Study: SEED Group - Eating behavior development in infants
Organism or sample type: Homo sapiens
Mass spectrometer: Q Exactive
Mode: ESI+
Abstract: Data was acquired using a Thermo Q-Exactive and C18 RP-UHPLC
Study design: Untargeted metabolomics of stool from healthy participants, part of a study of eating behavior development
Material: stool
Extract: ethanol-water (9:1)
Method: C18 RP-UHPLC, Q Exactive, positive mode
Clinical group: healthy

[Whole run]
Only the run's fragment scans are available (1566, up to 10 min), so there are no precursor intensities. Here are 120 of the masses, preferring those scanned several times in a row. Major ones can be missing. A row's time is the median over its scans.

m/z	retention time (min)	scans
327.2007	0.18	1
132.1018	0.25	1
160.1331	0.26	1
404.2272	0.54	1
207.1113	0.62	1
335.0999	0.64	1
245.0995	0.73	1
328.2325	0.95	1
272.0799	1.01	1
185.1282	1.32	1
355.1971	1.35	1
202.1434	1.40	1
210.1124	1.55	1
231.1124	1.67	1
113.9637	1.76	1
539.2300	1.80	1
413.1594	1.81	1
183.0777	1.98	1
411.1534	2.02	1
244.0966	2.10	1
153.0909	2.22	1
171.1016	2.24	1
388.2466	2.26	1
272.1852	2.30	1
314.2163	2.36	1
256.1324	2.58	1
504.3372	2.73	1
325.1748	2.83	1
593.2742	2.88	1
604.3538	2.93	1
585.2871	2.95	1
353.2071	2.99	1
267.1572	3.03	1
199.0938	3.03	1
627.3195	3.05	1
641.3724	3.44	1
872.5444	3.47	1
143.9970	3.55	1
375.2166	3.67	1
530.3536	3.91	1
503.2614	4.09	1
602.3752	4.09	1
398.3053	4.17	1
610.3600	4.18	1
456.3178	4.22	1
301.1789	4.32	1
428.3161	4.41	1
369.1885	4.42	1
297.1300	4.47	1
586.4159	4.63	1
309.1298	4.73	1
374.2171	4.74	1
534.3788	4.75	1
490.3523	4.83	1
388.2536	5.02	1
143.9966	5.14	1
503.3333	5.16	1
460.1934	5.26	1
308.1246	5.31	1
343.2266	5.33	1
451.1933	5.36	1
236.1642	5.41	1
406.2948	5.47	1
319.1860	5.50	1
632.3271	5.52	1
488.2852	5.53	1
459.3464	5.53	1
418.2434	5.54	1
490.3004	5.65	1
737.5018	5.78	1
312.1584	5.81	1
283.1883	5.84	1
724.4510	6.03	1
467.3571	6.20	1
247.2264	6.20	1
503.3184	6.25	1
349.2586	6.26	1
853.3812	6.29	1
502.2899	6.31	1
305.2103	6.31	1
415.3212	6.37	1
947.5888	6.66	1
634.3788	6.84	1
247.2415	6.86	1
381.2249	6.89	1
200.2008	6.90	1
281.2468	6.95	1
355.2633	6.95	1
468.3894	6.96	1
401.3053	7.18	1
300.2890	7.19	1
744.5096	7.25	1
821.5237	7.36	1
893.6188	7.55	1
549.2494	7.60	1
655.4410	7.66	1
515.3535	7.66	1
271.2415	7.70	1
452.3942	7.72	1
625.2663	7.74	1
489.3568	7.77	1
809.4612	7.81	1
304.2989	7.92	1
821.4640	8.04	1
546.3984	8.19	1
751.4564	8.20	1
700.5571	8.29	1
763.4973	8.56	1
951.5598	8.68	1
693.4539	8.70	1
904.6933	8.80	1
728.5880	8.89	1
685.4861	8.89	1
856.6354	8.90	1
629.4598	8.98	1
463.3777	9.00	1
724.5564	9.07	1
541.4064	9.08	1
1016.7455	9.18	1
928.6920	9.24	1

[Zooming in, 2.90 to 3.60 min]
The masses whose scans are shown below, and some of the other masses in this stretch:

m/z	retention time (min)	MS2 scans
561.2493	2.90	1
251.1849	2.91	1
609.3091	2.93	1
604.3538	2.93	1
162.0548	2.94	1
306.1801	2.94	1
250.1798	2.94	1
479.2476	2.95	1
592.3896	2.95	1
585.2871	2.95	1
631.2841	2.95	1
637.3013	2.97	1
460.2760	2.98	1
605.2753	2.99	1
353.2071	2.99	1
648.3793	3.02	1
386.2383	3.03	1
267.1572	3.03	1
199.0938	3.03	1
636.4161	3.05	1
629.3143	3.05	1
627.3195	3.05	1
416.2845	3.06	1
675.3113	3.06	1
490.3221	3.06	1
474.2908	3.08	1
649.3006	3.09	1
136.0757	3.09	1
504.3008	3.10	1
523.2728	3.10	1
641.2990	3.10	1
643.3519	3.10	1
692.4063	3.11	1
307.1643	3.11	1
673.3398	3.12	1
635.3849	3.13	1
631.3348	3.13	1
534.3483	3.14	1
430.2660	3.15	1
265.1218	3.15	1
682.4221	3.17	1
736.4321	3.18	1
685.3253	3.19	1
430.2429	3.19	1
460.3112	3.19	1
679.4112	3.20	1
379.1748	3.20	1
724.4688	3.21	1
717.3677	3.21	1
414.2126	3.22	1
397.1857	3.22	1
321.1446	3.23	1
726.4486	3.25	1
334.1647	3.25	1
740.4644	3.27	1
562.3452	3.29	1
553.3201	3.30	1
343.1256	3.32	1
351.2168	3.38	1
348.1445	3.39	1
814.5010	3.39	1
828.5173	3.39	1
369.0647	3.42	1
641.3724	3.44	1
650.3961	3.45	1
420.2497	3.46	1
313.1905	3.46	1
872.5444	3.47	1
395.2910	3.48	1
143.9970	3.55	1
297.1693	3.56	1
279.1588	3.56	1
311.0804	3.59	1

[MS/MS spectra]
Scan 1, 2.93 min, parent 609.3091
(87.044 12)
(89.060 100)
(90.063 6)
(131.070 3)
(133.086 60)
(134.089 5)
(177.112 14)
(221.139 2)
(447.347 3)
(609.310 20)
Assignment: Likely formula C26H50O14 ([M+Na]+, ion C26H50NaO14+). This ion alone may not settle the call.
Peak formulas, by exact mass: 87.044 C4H7O2+; 89.060 C4H9O2+; 177.112 C8H17O4+; 609.310 C26H50NaO14+ precursor

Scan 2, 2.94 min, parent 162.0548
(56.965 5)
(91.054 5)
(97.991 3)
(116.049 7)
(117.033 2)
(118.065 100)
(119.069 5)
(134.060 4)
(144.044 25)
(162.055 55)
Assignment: Likely formula C9H7NO2 ([M+H]+, ion C9H8NO2+).
Peak formulas, by exact mass: 91.054 C7H7+; 116.049 C8H6N+; 118.065 C8H8N+; 134.060 C8H8NO+; 144.044 C9H6NO+; 162.055 C9H8NO2+ precursor

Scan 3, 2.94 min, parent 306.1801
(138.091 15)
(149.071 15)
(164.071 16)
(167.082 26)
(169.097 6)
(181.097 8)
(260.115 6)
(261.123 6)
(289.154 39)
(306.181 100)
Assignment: Ion formula probably C16H24N3O3+.
Peak formulas, by exact mass: 138.091 C8H12NO+; 149.071 C8H9N2O+; 164.071 C9H10NO2+; 167.082 C8H11N2O2+; 169.097 C8H13N2O2+; 181.097 C9H13N2O2+; 260.115 C14H16N2O3+•; 261.123 C14H17N2O3+; 289.154 C16H21N2O3+; 306.181 C16H24N3O3+ precursor

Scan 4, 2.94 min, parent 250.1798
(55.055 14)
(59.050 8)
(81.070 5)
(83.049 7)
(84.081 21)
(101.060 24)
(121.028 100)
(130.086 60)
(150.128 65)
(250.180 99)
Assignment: Ion formula C15H24NO2+; adduct and structure open.
Peak formulas, by exact mass: 55.055 C4H7+; 59.050 C3H7O+; 81.070 C6H9+; 83.049 C5H7O+; 84.081 C5H10N+; 101.060 C5H9O2+; 121.028 C7H5O2+; 130.086 C6H12NO2+; 150.128 C10H16N+; 250.180 C15H24NO2+ precursor

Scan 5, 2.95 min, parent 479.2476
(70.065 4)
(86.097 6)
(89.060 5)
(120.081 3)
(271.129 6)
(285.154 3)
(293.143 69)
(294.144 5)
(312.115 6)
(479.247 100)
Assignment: By mass alone: 89.060 C4H9O2+, 86.097 C5H12N+, 70.065 C4H8N+.

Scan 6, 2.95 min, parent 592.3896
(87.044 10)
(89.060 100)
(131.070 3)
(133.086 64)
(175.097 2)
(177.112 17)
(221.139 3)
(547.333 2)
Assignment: Likely formula C26H54O13 ([M+NH4]+, ion C26H58NO13+). Likely class: Organooxygen compounds.
Candidates for C26H54O13 [M+NH4]+, with the chance of each: CCOCCOCCOCCOCCOCCOCCOCCOCCOCCOCCOCCOCCO (0.43); OCCOCCOCCOCCOCCOCCCCOCCOCCOCCOCCOCCOCCO (0.05); not listed (0.52)
Peak formulas, by exact mass: 87.044 C4H7O2+; 89.060 C4H9O2+; 177.112 C8H17O4+

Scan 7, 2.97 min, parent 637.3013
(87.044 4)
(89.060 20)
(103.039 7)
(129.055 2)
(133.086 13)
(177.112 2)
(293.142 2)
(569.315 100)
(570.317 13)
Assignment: By mass alone: 103.039 C4H7O3+, 89.060 C4H9O2+. Commonly read as 89.060 (polyethylene glycol unit), though other structures fit. Ranked ion formulas (unconfirmed): C33H49O10S+, score 0.19.

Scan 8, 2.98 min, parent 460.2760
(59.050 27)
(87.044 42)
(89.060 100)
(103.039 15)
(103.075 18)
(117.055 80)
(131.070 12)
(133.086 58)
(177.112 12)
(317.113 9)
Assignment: Tentatively COC(=O)COCCOCCOCCOCCOCCOCCOCCOCCO or a related isomer (C19H38O11, [M+NH4]+).
Candidates for C19H38O11 [M+NH4]+, with the chance of each: COC(=O)COCCOCCOCCOCCOCCOCCOCCOCCO (0.38); O=C(O)CCOCCOCCOCCOCCOCCOCCOCCOCCO (0.17); not listed (0.45)
Peak formulas, by exact mass: 59.050 C3H7O+; 87.044 C4H7O2+; 89.060 C4H9O2+; 103.039 C4H7O3+; 103.075 C5H11O2+; 117.055 C5H9O3+; 131.070 C6H11O3+; 177.112 C8H17O4+

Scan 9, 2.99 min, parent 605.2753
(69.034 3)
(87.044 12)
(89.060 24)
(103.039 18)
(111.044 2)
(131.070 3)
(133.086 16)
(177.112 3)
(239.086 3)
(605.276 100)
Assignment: Ranked ion formulas (unconfirmed): C23H45N2O16+, score 0.59. If C23H45N2O16+: fragment formulas: 177.112 C8H17O4+, 131.070 C6H11O3+, 111.044 C6H7O2+, 103.039 C4H7O3+, 89.060 C4H9O2+, 87.044 C4H7O2+, 69.034 C4H5O+.

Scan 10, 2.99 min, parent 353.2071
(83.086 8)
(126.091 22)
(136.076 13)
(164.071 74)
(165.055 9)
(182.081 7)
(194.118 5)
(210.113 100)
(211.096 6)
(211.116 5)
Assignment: Ion formula probably C18H29N2O5+. This ion alone may not settle the call.
Peak formulas, by exact mass: 83.086 C6H11+; 126.091 C7H12NO+; 136.076 C8H10NO+; 164.071 C9H10NO2+; 165.055 C9H9O3+; 182.081 C9H12NO3+; 194.118 C11H16NO2+; 210.113 C11H16NO3+; 211.096 C11H15O4+

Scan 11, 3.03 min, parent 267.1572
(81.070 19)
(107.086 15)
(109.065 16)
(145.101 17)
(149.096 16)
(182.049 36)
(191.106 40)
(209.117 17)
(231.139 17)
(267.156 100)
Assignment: By mass alone: 145.101 C11H13+, 109.065 C7H9O+, 107.086 C8H11+, 81.070 C6H9+.

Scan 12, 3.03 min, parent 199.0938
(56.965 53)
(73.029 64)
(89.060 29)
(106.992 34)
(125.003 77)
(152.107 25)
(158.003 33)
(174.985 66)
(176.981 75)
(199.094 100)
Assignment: By mass alone: 89.060 C4H9O2+, 73.029 C3H5O2+. Commonly read as 89.060 (polyethylene glycol unit), though other structures fit.

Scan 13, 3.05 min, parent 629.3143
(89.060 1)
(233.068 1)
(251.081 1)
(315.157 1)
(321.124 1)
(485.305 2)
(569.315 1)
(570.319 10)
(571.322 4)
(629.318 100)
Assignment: Ion formula probably C26H52NaO15+. The selected precursor is its M+2 isotope peak.

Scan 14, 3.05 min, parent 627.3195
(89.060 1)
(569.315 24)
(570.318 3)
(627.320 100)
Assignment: Ion formula probably C26H52NaO15+. This scan alone may not settle the call.

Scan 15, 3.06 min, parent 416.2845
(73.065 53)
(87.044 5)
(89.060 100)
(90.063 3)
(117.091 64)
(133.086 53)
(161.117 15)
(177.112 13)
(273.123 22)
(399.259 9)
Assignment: Likely 3,6,9,12,15,18,21,24-octaoxahexacosan-1-ol, CCOCCOCCOCCOCCOCCOCCOCCOCCO (C18H38O9, [M+NH4]+).
Candidates for C18H38O9 [M+NH4]+, with the chance of each: 3,6,9,12,15,18,21,24-octaoxahexacosan-1-ol, CCOCCOCCOCCOCCOCCOCCOCCOCCO (0.74); not listed (0.26)
Peak formulas, by exact mass: 73.065 C4H9O+ from *CCOCC; 87.044 C4H7O2+; 89.060 C4H9O2+; 117.091 C6H13O2+ from *CCOCCOCC; 161.117 C8H17O3+ from *CCOCCOCCOCC; 177.112 C8H17O4+; 399.259 C18H39O9+

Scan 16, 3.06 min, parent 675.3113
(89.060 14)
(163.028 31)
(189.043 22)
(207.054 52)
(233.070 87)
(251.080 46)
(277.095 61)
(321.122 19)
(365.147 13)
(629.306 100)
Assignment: Precursor loses CH2O2 to 629.306. By mass alone: 89.060 C4H9O2+.

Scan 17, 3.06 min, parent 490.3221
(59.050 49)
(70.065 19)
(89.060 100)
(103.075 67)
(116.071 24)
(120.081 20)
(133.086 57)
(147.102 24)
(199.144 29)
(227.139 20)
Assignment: Ion formula probably C21H48NO11+.
Peak formulas, by exact mass: 59.050 C3H7O+; 89.060 C4H9O2+; 103.075 C5H11O2+; 147.102 C7H15O3+

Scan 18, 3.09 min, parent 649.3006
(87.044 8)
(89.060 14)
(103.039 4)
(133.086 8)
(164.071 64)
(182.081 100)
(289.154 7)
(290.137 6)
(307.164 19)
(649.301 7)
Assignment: By mass alone: 89.060 C4H9O2+, 87.044 C4H7O2+.

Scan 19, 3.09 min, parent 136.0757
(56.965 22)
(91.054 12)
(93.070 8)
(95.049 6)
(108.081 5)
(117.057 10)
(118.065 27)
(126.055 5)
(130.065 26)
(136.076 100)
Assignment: Ion formula probably C8H10NO+.
Peak formulas, by exact mass: 91.054 C7H7+; 93.070 C7H9+; 95.049 C6H7O+; 108.081 C7H10N+; 117.057 C8H7N+•; 118.065 C8H8N+; 136.076 C8H10NO+ precursor

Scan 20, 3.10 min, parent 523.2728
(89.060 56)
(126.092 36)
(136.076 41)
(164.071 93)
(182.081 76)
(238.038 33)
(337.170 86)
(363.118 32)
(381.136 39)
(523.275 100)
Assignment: By mass alone: 136.076 C8H10NO+, 126.092 C7H12NO+, 89.060 C4H9O2+. Commonly read as 136.076 (tyrosine immonium), 89.060 (polyethylene glycol unit), though other structures fit.

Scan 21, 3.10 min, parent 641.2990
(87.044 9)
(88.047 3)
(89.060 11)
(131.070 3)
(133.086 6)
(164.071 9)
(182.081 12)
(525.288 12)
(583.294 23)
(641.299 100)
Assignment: Likely formula C26H50O16 ([M+Na]+, ion C26H50NaO16+).
Peak formulas, by exact mass: 87.044 C4H7O2+; 89.060 C4H9O2+; 131.070 C6H11O3+; 525.288 C22H46NaO12+; 641.299 C26H50NaO16+ precursor

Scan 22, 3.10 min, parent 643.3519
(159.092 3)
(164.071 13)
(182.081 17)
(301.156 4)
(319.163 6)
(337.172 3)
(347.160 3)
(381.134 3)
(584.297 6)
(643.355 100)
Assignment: Ion formula probably C27H56NaO15+. This ion alone may not settle the call.

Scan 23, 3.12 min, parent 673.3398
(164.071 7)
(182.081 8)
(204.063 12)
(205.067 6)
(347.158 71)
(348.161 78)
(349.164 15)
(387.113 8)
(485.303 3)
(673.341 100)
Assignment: Ion formula C28H58KO15+; adduct and structure open. This ion alone may not settle the call.

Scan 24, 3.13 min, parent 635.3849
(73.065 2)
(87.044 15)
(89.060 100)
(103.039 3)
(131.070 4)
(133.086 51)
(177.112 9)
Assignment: Likely HO-PEG14-OH, OCCOCCOCCOCCOCCOCCOCCOCCOCCOCCOCCOCCOCCOCCO (C28H58O15, [M+H]+).
Candidates for C28H58O15 [M+H]+, with the chance of each: HO-PEG14-OH, OCCOCCOCCOCCOCCOCCOCCOCCOCCOCCOCCOCCOCCOCCO (0.83); not listed (0.17)
Peak formulas, by exact mass: 87.044 C4H7O2+; 89.060 C4H9O2+ from *CCOCCO; 177.112 C8H17O4+ from *CCOCCOCCOCCO

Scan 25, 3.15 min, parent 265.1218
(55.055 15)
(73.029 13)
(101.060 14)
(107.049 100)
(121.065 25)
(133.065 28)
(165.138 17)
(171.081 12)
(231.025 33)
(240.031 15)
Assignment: Ion formula probably C18H17O2+.
Peak formulas, by exact mass: 55.055 C4H7+; 73.029 C3H5O2+; 101.060 C5H9O2+; 107.049 C7H7O+; 121.065 C8H9O+; 133.065 C9H9O+; 171.081 C12H11O+

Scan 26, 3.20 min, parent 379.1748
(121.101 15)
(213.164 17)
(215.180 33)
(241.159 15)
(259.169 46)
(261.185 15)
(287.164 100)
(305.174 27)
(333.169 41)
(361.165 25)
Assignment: Ion formula C20H27O7+; adduct and structure open.
Peak formulas, by exact mass: 213.164 C16H21+; 215.180 C16H23+; 241.159 C17H21O+; 259.169 C17H23O2+; 261.185 C17H25O2+; 287.164 C18H23O3+; 305.174 C18H25O4+; 333.169 C19H25O5+; 361.165 C20H25O6+

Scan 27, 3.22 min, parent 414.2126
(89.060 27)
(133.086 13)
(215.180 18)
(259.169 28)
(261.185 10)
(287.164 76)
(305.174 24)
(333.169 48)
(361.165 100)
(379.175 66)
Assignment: Likely formula C20H28O8 ([M+NH4]+, ion C20H32NO8+).
Peak formulas, by exact mass: 89.060 C4H9O2+; 215.180 C16H23+; 259.169 C17H23O2+; 261.185 C17H25O2+; 287.164 C18H23O3+; 305.174 C18H25O4+; 333.169 C19H25O5+; 361.165 C20H25O6+; 379.175 C20H27O7+

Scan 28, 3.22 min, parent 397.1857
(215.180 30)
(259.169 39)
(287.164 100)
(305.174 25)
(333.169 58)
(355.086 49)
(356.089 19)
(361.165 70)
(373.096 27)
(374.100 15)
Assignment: Elutes with scan 27, and the two masses fit one molecule, C20H28O8, as [M+NH4]+ there and [M+H]+ here. The ion is then C20H29O8+.
Peak formulas, by exact mass: 215.180 C16H23+; 259.169 C17H23O2+; 287.164 C18H23O3+; 305.174 C18H25O4+; 333.169 C19H25O5+; 361.165 C20H25O6+

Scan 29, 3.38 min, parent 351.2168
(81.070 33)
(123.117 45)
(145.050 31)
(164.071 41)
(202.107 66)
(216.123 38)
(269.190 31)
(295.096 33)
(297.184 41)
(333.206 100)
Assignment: Precursor loses H2O to 333.206, 3 H2O to 297.184. By mass alone: 123.117 C9H15+, 81.070 C6H9+.

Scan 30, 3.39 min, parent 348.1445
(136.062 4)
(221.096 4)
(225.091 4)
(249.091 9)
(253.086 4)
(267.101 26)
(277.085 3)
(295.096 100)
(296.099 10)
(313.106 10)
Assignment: Likely formula C18H18O6 ([M+NH4]+, ion C18H22NO6+).
Candidates for C18H18O6 [M+NH4]+, with the chance of each: O=C(O)CCc1ccc(O)c(-c2cc(CCC(=O)O)ccc2O)c1 (0.09); 2,2-bis(3-hydroxyphenyl)hexanedioic acid, O=C(O)CCCC(C(=O)O)(c1cccc(O)c1)c1cccc(O)c1 (0.04); O=C(O)CCc1cccc(O)c1-c1c(O)cccc1CCC(=O)O (in silico) (0.03); not listed (0.84)
Peak formulas, by exact mass: 221.096 C16H13O+; 249.091 C17H13O2+; 267.101 C17H15O3+; 295.096 C18H15O4+; 313.106 C18H17O5+

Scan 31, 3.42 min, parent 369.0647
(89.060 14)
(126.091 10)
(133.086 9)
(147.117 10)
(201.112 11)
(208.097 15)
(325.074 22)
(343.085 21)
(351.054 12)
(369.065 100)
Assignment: Precursor loses H2O to 351.054, CO2 to 325.074. By mass alone: 147.117 C11H15+, 89.060 C4H9O2+. Commonly read as 89.060 (polyethylene glycol unit), though other structures fit.

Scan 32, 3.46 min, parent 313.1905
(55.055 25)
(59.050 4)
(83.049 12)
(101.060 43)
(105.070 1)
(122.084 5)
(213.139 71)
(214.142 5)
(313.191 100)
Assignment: Ion formula probably C19H25N2O2+.
Peak formulas, by exact mass: 55.055 C4H7+; 59.050 C3H7O+; 83.049 C5H7O+; 101.060 C5H9O2+; 213.139 C14H17N2+; 313.191 C19H25N2O2+ precursor

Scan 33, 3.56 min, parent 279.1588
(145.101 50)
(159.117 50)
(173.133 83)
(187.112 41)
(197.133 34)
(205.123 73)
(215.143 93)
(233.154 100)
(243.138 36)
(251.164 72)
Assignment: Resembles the [M+H]+ spectrum of Deoxyartemisinin (CC1CCC2C(C)C(=O)OC3OC4(C)CCC1C32O4, m/z 267.1591); the precursor differs by +C. So [M+H]+ of C16H22O4. Treat the relationship as a lead only.
Peak formulas, by exact mass: 145.101 C11H13+; 159.117 C12H15+; 173.133 C13H17+; 187.112 C13H15O+; 197.133 C15H17+; 205.123 C13H17O2+; 215.143 C15H19O+; 233.154 C15H21O2+; 243.138 C16H19O2+; 251.164 C15H23O3+

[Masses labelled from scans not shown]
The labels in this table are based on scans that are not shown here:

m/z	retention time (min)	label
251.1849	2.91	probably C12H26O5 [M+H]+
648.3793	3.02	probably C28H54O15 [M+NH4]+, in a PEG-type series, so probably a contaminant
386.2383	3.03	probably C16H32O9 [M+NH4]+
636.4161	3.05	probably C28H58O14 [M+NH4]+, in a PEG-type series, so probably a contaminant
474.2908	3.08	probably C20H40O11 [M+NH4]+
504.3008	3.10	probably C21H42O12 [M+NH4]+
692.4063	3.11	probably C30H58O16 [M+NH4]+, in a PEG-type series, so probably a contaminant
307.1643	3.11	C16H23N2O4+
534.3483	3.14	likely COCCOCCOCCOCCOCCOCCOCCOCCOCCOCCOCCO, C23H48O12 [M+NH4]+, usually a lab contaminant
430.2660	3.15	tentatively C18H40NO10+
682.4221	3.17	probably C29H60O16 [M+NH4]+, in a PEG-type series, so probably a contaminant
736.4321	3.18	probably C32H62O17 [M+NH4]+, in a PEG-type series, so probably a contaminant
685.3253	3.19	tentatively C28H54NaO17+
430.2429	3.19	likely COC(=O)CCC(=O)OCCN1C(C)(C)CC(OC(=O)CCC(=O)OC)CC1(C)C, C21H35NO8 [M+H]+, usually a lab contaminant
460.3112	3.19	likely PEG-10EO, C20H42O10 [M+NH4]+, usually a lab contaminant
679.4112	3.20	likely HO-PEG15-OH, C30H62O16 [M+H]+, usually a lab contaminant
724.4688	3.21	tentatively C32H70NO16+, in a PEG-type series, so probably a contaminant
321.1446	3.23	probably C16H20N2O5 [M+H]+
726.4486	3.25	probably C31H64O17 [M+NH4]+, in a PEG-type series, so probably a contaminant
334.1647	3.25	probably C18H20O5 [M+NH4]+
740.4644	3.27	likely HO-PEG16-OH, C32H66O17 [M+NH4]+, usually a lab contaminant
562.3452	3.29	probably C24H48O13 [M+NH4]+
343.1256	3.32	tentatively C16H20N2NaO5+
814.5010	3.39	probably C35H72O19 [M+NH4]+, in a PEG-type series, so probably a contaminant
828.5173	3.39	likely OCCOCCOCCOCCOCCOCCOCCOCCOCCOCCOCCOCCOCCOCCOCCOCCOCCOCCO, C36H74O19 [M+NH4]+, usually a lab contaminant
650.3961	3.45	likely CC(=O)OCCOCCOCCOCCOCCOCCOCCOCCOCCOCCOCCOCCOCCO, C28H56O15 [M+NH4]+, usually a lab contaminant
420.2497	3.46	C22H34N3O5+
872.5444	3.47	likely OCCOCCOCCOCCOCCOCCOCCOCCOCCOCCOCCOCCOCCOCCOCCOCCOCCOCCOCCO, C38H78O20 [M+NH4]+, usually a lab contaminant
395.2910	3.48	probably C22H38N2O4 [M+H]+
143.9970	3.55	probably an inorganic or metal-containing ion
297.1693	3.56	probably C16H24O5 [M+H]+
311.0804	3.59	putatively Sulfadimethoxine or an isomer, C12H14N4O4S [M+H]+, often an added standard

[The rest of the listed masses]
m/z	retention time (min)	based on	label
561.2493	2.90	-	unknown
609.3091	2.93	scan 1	probably C26H50O14 [M+Na]+
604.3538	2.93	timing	probably [M+NH4]+ of the molecule that gives 609.3091 (C26H50O14)
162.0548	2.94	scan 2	probably C9H7NO2 [M+H]+
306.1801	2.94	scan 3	tentatively C16H24N3O3+
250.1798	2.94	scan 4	C15H24NO2+
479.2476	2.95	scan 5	unknown
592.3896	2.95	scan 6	probably C26H54O13 [M+NH4]+, in a PEG-type series, so probably a contaminant
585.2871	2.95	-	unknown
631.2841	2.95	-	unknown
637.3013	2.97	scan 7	unknown
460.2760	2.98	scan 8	tentatively COC(=O)COCCOCCOCCOCCOCCOCCOCCOCCO or an isomer, C19H38O11 [M+NH4]+, usually a lab contaminant
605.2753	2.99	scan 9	unknown
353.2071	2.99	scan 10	tentatively C18H29N2O5+
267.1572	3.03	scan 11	unknown
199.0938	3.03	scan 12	unknown
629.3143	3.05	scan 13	perhaps an isotope peak of C26H52NaO15+
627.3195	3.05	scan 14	tentatively C26H52NaO15+
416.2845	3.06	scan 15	likely 3,6,9,12,15,18,21,24-octaoxahexacosan-1-ol, C18H38O9 [M+NH4]+, usually a lab contaminant
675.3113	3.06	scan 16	unknown
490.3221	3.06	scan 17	tentatively C21H48NO11+
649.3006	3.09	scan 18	unknown
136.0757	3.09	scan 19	tentatively C8H10NO+
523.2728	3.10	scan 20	unknown
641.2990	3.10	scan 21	probably C26H50O16 [M+Na]+
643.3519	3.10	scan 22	tentatively C27H56NaO15+
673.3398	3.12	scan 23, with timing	probably [M+K]+ of the molecule that gives 635.3849 (likely HO-PEG14-OH), usually a lab contaminant
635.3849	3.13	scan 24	likely HO-PEG14-OH, C28H58O15 [M+H]+, usually a lab contaminant
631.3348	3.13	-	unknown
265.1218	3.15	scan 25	tentatively C18H17O2+
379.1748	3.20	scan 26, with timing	probably [M+H-H2O]+ of the molecule that gives 397.1857 (C20H28O8)
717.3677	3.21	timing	probably [M+K]+ of the molecule that gives 679.4112 (likely HO-PEG15-OH), usually a lab contaminant
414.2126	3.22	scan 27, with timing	probably [M+NH4]+ of the molecule that gives 397.1857 (C20H28O8)
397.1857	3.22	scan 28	probably C20H28O8 [M+H]+
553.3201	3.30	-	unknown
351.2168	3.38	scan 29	unknown
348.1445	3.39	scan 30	probably C18H18O6 [M+NH4]+
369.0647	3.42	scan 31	unknown
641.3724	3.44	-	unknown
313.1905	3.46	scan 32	tentatively C19H25N2O2+
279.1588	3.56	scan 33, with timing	probably [M+H-H2O]+ of the molecule that gives 297.1693 (C16H24O5)

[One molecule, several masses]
- At 2.93 min, 2 masses probably come from one molecule, C26H50O14: 609.3091 [M+Na]+ and 604.3538 [M+NH4]+.
- At 3.13 min, 2 masses probably come from one molecule, likely HO-PEG14-OH (C28H58O15), usually a lab contaminant: 635.3849 [M+H]+ and 673.3398 [M+K]+.
- At 3.20 min, 2 masses probably come from one molecule, likely HO-PEG15-OH (C30H62O16), usually a lab contaminant: 679.4112 [M+H]+ and 717.3677 [M+K]+.
- At 3.22 min, 3 masses probably come from one molecule, C20H28O8: 397.1857 [M+H]+, 414.2126 [M+NH4]+ and 379.1748 [M+H-H2O]+.
- At 3.56 min, 2 masses probably come from one molecule, C16H24O5: 297.1693 [M+H]+ and 279.1588 [M+H-H2O]+.